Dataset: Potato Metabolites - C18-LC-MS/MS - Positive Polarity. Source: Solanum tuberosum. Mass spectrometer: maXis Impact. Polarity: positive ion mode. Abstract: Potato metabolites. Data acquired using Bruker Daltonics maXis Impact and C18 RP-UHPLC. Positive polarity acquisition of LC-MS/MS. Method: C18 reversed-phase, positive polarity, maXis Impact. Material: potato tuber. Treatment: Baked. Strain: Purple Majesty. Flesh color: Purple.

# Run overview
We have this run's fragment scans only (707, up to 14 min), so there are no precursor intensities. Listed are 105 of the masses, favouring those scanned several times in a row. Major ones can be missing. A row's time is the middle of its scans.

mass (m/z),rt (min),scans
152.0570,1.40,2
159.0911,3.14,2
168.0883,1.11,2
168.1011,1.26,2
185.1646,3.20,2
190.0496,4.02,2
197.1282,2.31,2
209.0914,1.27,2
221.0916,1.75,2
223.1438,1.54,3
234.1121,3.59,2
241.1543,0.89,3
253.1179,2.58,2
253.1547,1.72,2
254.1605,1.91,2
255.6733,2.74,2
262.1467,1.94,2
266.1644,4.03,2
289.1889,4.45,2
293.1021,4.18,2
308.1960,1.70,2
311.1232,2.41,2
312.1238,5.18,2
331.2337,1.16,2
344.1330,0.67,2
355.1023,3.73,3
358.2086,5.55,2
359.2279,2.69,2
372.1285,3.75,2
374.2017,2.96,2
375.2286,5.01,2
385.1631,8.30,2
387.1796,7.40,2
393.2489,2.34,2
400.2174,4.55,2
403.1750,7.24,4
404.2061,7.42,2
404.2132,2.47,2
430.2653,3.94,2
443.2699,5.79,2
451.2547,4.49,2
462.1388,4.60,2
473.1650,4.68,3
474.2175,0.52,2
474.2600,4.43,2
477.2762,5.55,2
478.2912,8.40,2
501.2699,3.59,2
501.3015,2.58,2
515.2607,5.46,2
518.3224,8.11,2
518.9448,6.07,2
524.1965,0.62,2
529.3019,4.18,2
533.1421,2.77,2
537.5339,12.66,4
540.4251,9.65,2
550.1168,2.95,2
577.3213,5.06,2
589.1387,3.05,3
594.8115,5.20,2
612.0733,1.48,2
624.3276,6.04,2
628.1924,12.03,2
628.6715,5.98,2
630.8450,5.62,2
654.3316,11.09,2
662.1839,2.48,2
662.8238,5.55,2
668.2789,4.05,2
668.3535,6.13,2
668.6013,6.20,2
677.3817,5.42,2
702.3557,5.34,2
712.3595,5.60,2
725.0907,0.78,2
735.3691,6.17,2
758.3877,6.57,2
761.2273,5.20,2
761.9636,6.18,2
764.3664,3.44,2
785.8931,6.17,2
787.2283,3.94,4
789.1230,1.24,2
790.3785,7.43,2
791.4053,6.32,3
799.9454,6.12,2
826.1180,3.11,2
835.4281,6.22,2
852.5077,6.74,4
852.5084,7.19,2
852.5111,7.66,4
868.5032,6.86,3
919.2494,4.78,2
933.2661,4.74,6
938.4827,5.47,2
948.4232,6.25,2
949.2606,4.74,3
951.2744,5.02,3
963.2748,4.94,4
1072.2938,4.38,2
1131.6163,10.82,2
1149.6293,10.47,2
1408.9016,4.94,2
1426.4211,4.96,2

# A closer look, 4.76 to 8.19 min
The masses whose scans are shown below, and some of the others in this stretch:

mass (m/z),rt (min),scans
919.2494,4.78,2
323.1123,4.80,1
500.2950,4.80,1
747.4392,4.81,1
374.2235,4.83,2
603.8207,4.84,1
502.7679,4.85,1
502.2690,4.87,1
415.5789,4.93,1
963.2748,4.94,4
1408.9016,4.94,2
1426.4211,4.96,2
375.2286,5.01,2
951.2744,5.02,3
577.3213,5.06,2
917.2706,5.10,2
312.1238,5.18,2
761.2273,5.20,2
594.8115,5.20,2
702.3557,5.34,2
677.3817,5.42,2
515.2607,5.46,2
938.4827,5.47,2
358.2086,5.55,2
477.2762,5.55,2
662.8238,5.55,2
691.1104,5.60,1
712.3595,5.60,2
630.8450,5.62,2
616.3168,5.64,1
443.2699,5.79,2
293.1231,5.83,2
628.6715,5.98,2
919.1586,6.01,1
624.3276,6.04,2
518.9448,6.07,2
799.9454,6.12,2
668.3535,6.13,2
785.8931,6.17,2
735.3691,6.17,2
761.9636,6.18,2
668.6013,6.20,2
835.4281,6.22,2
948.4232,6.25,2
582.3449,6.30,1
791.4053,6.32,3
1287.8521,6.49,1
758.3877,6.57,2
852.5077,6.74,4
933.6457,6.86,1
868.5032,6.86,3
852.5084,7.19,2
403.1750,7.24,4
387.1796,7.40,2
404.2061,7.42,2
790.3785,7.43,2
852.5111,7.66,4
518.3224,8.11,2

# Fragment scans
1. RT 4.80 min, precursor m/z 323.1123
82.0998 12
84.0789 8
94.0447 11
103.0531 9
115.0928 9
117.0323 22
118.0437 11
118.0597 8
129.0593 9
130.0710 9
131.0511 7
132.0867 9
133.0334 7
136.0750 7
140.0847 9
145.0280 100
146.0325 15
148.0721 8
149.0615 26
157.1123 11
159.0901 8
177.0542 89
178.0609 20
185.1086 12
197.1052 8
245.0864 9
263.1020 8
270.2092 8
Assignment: Likely formula C16H18O7 ([M+H]+, ion C16H19O7+). Confidence 0.78. Likely class: Cinnamic acids and derivatives.
Annotated peaks:
- 103.0531 C8H7+
- 117.0323 C8H5O+
- 145.0280 C9H5O2+
- 177.0542 C10H9O3+

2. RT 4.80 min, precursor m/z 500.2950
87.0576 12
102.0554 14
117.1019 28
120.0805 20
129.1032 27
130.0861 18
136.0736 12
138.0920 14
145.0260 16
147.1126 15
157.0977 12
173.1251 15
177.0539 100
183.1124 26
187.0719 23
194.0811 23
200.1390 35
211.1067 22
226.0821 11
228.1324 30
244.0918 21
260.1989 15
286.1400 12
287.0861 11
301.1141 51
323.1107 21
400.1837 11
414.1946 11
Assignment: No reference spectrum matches. No confident formula. Fragments with one fitting formula: 147.1126 C6H15N2O2+, 138.0920 C8H12NO+, 120.0805 C8H10N+, 117.1019 C5H13N2O+, 102.0554 C4H8NO2+. Commonly read as 120.0805 (phenylalanine immonium), though other structures fit.

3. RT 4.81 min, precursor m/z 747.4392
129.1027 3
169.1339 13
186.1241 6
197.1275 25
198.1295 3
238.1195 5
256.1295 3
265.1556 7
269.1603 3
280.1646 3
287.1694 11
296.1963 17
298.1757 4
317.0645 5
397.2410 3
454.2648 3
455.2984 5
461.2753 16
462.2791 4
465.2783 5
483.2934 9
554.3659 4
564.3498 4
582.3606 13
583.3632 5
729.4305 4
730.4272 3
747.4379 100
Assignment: Likely formula C36H58N8O9 ([M+H]+, ion C36H59N8O9+). Confidence 0.95. Likely class: Carboxylic acids and derivatives.
Annotated peaks:
- 169.1339 C9H17N2O+
- 186.1241 C8H16N3O2+
- 197.1275 C10H17N2O2+
- 238.1195 C11H16N3O3+
- 265.1556 C14H21N2O3+
- 280.1646 C14H22N3O3+
- 296.1963 C15H26N3O3+
- 454.2648 C21H36N5O6+
- 729.4305 C36H57N8O8+ (loss of H2O)
- 747.4379 C36H59N8O9+ (precursor)

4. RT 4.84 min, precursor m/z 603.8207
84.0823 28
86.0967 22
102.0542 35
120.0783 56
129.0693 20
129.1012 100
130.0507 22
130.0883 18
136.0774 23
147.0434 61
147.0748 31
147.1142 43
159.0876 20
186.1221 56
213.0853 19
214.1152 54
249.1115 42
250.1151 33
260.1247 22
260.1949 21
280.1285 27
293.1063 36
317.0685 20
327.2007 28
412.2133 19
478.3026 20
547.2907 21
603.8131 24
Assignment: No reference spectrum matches. No confident formula. Fragments with one fitting formula: 130.0507 C5H8NO3+, 129.0693 C10H9+, 102.0542 C4H8NO2+, 86.0967 C5H12N+. Commonly read as 86.0967 (leucine or isoleucine immonium), though other structures fit.

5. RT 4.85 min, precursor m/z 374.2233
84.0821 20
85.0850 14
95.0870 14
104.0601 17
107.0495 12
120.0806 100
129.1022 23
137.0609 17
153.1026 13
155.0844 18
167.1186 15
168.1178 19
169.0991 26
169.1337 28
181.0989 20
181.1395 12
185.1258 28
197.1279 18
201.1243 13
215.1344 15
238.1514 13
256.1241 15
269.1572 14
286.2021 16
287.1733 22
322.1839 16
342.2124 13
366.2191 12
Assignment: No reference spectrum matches. No confident formula. Fragments with one fitting formula: 167.1186 C9H15N2O+, 153.1026 C8H13N2O+, 120.0806 C8H10N+, 107.0495 C7H7O+. Commonly read as 120.0806 (phenylalanine immonium), though other structures fit.

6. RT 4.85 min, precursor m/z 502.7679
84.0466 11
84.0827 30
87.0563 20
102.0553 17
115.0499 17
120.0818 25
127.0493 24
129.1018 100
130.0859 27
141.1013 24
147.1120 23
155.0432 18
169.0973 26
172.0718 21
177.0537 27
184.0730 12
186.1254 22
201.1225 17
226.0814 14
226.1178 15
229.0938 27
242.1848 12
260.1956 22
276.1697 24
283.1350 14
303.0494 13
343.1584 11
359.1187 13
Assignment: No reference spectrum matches. No confident formula. Fragments with one fitting formula: 147.1120 C6H15N2O2+, 127.0493 C5H7N2O2+, 115.0499 C4H7N2O2+, 102.0553 C4H8NO2+.

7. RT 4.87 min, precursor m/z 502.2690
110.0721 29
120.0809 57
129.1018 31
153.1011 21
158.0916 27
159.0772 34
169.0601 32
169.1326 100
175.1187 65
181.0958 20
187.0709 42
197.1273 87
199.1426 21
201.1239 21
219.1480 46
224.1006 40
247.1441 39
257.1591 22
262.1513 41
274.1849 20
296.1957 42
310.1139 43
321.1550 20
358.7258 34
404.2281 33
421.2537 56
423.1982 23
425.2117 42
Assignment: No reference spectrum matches. No confident formula. Fragments with one fitting formula: 169.0601 C7H9N2O3+, 158.0916 C6H12N3O2+, 120.0809 C8H10N+. Commonly read as 120.0809 (phenylalanine immonium), though other structures fit.

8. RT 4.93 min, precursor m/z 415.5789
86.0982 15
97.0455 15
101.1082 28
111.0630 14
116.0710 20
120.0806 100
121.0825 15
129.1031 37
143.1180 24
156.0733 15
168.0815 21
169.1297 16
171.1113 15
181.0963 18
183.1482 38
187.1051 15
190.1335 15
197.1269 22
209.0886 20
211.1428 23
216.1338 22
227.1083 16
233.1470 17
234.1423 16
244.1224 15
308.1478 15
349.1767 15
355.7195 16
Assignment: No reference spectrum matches. No confident formula. Fragments with one fitting formula: 120.0806 C8H10N+, 116.0710 C5H10NO2+, 101.1082 C5H13N2+. Commonly read as 120.0806 (phenylalanine immonium), though other structures fit.

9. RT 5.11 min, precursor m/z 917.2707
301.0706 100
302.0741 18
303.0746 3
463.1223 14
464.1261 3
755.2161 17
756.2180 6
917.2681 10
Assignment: [M]+ of C43H49O22; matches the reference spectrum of c1(O)c(O)cc(-c2[o+]c3cccc(OC4OC(CO)C(O)C(O)C4O)c3cc2OC2OC(COC3OC(C)C(OC(=O)C=Cc4ccc(O)cc4)C(O)C3O)C(O)C(O)C2O)cc1OC. Regioisomers cannot be ruled out by MS2.
Annotated peaks:
- 301.0706 C16H13O6+
- 463.1223 C22H23O11+
- 755.2161 C37H39O17+
- 917.2681 C43H49O22+ (precursor)

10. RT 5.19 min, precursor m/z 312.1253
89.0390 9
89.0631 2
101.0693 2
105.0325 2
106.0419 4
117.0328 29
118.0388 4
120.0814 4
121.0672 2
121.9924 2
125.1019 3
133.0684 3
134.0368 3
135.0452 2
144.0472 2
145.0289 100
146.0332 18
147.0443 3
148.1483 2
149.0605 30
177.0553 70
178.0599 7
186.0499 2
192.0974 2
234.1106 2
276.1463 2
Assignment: Composition C18H18NO4+; not identified further. Confidence 1.00.
Annotated peaks:
- 89.0390 C7H5+
- 117.0328 C8H5O+
- 145.0289 C9H5O2+
- 149.0605 C9H9O2+
- 177.0553 C10H9O3+

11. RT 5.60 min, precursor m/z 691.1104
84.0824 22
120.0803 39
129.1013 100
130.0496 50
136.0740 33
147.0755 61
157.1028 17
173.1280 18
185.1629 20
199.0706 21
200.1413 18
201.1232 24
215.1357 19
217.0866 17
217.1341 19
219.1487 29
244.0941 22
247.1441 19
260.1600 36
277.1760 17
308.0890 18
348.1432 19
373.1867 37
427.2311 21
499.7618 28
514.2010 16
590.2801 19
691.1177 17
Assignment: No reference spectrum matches. No confident formula. Fragments with one fitting formula: 147.0755 C5H11N2O3+, 130.0496 C5H8NO3+, 120.0803 C8H10N+. Commonly read as 120.0803 (phenylalanine immonium), though other structures fit.

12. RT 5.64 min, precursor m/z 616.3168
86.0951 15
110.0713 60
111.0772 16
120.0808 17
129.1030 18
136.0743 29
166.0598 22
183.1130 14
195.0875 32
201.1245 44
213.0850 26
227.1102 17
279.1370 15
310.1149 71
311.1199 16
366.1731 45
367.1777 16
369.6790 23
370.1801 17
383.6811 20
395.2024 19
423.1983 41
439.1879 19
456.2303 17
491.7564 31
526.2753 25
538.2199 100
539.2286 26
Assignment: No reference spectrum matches. No confident formula. Fragments with one fitting formula: 120.0808 C8H10N+. Commonly read as 120.0808 (phenylalanine immonium), though other structures fit.

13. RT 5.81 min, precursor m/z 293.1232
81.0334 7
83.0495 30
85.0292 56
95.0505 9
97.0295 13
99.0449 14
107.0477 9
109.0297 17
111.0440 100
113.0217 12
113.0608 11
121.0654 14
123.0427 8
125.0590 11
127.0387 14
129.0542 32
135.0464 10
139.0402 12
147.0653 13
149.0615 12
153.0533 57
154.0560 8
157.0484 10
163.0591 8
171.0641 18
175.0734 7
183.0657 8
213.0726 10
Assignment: Composition C12H21O8+; not identified further. Confidence 1.00.
Annotated peaks:
- 81.0334 C5H5O+
- 83.0495 C5H7O+
- 85.0292 C4H5O2+
- 99.0449 C5H7O2+
- 111.0440 C6H7O2+
- 121.0654 C8H9O+
- 125.0590 C7H9O2+
- 127.0387 C6H7O3+
- 129.0542 C6H9O3+
- 147.0653 C6H11O4+
- 157.0484 C7H9O4+
- 163.0591 C6H11O5+
- 171.0641 C8H11O4+
- 183.0657 C9H11O4+

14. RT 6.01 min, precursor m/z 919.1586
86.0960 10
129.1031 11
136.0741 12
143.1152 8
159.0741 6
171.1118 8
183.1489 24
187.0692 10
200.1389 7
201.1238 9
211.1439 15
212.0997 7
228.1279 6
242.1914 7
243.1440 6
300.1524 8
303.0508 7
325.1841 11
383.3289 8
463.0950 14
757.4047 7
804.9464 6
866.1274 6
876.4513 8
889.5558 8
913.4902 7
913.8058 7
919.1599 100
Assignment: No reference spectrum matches. No confident formula. Fragments with one fitting formula: 86.0960 C5H12N+. Commonly read as 86.0960 (leucine or isoleucine immonium), though other structures fit.

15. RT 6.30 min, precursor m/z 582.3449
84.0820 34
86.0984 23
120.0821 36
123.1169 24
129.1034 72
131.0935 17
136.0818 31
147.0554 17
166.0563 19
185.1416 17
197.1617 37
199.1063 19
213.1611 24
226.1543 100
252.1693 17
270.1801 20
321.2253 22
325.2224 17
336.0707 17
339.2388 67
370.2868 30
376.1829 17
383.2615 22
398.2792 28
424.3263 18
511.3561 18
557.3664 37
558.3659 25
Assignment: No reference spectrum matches. No confident formula. Fragments with one fitting formula: 123.1169 C9H15+.

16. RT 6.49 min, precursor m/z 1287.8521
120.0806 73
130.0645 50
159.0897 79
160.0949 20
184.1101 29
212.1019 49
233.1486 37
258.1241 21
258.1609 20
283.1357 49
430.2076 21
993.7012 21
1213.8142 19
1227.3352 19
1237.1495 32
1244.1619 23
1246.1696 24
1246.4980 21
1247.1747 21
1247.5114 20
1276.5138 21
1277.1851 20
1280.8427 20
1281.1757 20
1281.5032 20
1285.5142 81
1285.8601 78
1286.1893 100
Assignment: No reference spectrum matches. No confident formula. Fragments with one fitting formula: 130.0645 C9H8N+, 120.0806 C8H10N+. Commonly read as 130.0645 (indole methylene), 120.0806 (phenylalanine immonium), though other structures fit.

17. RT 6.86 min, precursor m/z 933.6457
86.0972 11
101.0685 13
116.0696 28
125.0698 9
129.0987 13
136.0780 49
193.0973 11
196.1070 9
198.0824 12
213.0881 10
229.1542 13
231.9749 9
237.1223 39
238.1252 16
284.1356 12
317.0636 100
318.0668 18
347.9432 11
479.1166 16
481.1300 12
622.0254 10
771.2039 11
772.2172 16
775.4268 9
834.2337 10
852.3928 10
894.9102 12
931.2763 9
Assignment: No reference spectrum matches. No confident formula. Fragments with one fitting formula: 116.0696 C5H10NO2+, 86.0972 C5H12N+.

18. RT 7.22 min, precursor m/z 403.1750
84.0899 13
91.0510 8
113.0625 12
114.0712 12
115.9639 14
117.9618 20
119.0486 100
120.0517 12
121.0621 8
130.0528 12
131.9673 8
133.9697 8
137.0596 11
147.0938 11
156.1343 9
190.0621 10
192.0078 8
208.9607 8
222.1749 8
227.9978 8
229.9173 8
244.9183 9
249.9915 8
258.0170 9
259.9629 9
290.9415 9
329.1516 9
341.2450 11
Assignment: Composition C22H27O7+; not identified further. Confidence 0.90.
Annotated peaks:
- 119.0486 C8H7O+
- 137.0596 C8H9O2+
- 190.0621 C11H10O3+•

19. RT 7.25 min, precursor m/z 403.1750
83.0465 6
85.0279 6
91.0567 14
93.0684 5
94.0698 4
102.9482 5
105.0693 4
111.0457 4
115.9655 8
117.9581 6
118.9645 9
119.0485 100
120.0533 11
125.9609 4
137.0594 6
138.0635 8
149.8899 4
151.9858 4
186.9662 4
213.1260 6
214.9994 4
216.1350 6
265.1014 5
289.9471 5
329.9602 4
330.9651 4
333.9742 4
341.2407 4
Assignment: Composition C22H27O7+; not identified further. Confidence 0.96.
Annotated peaks:
- 85.0279 C4H5O2+
- 105.0693 C8H9+
- 119.0485 C8H7O+
- 137.0594 C8H9O2+
- 213.1260 C15H17O+

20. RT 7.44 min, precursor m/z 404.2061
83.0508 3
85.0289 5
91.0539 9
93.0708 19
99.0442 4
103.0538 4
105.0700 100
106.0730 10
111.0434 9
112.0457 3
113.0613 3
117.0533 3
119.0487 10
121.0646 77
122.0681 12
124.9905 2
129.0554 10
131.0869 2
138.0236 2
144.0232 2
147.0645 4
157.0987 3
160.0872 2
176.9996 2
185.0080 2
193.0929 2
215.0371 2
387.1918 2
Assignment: Likely formula C22H26O6 ([M+NH4]+, ion C22H30NO6+). Confidence 0.93.
Chance of each structure for C22H26O6 [M+NH4]+:
- Cc1ccc(C2OC3COC(c4ccc(C)cc4)OC3C(C(O)CO)O2)cc1 0.47
- Cc1ccc(C2OCC(C(O)C(O)C3COC(c4ccc(C)cc4)O3)O2)cc1 0.09
- Cc1ccccc1C1OC2COC(c3ccccc3C)OC2C(C(O)CO)O1 0.04
- Cc1ccc(C2OCC(C3OC(c4ccc(C)cc4)OC3C(O)CO)O2)cc1 0.03
- other 0.37
Annotated peaks:
- 85.0289 C4H5O2+
- 91.0539 C7H7+
- 93.0708 C7H9+
- 105.0700 C8H9+
- 111.0434 C6H7O2+
- 119.0487 C8H7O+
- 121.0646 C8H9O+
- 129.0554 C6H9O3+

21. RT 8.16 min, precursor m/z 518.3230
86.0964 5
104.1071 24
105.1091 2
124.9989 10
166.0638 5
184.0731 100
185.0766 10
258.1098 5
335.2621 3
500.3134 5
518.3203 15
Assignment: lysophosphatidylcholine; LPC 18:3; C26H48NO7P; [M+H]+.
Annotated peaks:
- 86.0964 C5H12N+
- 104.1071 C5H14NO+
- 124.9989 C2H6O4P+
- 166.0638 C12H8N+
- 184.0731 C5H15NO4P+
- 258.1098 C8H21NO6P+
- 500.3134 C26H47NO6P+ (loss of H2O)
- 518.3203 C26H49NO7P+ (precursor)

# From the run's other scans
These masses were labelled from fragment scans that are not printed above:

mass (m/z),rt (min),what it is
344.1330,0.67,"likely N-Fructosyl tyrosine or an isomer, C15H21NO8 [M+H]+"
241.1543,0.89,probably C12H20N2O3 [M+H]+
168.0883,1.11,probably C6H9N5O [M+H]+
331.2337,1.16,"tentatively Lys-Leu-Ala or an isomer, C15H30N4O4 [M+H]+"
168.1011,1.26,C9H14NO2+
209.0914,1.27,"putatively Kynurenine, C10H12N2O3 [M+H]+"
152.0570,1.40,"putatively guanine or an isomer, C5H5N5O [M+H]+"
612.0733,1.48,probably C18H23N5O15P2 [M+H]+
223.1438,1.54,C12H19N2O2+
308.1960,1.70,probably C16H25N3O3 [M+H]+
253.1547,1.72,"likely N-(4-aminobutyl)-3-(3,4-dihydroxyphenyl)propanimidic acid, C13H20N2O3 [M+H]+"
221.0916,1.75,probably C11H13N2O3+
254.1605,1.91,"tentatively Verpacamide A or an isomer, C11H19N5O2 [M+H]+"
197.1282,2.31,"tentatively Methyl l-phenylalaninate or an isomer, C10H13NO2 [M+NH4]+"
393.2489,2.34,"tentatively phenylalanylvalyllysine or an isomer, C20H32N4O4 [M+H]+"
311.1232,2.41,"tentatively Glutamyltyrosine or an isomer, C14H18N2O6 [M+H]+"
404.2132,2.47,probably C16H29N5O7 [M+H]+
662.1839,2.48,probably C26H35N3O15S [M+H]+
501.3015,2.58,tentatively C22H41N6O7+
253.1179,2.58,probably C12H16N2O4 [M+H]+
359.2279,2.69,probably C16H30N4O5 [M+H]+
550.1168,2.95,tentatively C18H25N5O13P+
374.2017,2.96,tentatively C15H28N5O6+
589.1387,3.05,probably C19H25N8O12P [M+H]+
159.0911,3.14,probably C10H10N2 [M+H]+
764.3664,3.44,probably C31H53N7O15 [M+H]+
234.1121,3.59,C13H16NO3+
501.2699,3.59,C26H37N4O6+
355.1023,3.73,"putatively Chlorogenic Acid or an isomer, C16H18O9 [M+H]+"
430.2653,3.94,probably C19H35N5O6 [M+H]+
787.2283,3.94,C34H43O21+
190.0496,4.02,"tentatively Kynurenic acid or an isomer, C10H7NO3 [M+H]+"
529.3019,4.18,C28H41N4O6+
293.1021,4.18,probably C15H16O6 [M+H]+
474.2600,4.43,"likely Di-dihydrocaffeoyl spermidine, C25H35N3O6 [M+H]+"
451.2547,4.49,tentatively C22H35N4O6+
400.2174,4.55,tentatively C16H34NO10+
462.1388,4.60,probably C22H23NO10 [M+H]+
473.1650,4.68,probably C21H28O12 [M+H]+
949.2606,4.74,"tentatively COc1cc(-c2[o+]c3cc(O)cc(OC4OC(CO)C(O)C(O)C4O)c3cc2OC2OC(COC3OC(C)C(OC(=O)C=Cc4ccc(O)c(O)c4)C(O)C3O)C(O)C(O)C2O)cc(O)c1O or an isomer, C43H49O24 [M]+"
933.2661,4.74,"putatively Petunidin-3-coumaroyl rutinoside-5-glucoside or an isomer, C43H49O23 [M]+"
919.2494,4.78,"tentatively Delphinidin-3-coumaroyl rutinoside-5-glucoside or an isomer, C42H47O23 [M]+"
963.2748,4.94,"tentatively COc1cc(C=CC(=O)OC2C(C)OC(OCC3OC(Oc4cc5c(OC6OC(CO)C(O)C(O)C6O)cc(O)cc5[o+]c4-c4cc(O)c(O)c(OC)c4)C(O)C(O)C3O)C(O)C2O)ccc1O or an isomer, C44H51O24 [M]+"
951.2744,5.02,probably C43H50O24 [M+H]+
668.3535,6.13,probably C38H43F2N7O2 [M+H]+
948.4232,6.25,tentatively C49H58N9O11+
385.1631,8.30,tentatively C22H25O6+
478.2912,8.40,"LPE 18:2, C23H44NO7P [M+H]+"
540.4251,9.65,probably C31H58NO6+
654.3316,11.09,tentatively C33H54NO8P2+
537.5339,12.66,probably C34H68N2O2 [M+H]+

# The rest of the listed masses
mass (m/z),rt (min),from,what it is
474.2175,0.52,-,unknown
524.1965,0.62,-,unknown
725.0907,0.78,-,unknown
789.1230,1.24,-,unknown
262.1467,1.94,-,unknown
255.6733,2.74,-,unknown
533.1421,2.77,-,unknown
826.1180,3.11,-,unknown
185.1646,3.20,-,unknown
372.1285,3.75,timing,probably [M+NH4]+ of the molecule that gives 355.1023 (putatively Chlorogenic Acid or an isomer)
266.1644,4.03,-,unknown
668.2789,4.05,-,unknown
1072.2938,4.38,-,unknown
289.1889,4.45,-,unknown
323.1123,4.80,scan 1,probably C16H18O7 [M+H]+
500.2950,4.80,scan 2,unknown
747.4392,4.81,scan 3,probably C36H58N8O9 [M+H]+
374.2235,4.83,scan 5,unknown
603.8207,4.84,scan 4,unknown
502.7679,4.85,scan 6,unknown
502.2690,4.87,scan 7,unknown
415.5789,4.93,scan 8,unknown
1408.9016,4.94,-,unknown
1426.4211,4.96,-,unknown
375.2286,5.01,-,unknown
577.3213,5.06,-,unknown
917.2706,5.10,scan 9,"putatively COc1cc(-c2[o+]c3cccc(OC4OC(CO)C(O)C(O)C4O)c3cc2OC2OC(COC3OC(C)C(OC(=O)C=Cc4ccc(O)cc4)C(O)C3O)C(O)C(O)C2O)cc(O)c1O or an isomer, C43H49O22 [M]+"
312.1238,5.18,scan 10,C18H18NO4+
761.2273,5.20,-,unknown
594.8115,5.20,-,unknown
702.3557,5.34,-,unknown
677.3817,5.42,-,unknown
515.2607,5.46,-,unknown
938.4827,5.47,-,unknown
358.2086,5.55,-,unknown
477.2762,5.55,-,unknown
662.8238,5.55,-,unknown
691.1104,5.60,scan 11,unknown
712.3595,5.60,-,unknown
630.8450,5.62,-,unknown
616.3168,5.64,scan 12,unknown
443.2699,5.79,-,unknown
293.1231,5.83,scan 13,C12H21O8+
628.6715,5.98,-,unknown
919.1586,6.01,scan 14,unknown
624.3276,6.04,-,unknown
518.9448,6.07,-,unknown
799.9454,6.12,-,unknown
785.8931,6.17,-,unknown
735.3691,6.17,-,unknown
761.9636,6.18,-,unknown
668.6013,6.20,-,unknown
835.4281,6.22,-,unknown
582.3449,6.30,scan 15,unknown
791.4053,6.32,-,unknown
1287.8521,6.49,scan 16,unknown
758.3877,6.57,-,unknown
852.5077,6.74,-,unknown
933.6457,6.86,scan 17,unknown
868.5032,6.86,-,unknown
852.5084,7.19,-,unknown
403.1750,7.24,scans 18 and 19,C22H27O7+
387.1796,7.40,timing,probably [M+H]+ of the molecule that gives 404.2061 (C22H26O6)
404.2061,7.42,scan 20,probably C22H26O6 [M+NH4]+
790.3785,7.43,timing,probably [2M+NH4]+ of the molecule that gives 404.2061 (C22H26O6)
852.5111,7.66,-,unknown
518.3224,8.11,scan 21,"LPC 18:3, C26H48NO7P [M+H]+"
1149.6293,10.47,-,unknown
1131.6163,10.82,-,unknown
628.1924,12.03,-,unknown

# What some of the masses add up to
- At 3.73 min, 2 masses probably come from one molecule, putatively Chlorogenic Acid or an isomer (C16H18O9): 355.1023 [M+H]+ and 372.1285 [M+NH4]+.
- At 7.42 min, 3 masses probably come from one molecule, C22H26O6: 404.2061 [M+NH4]+, 387.1796 [M+H]+ and 790.3785 [2M+NH4]+.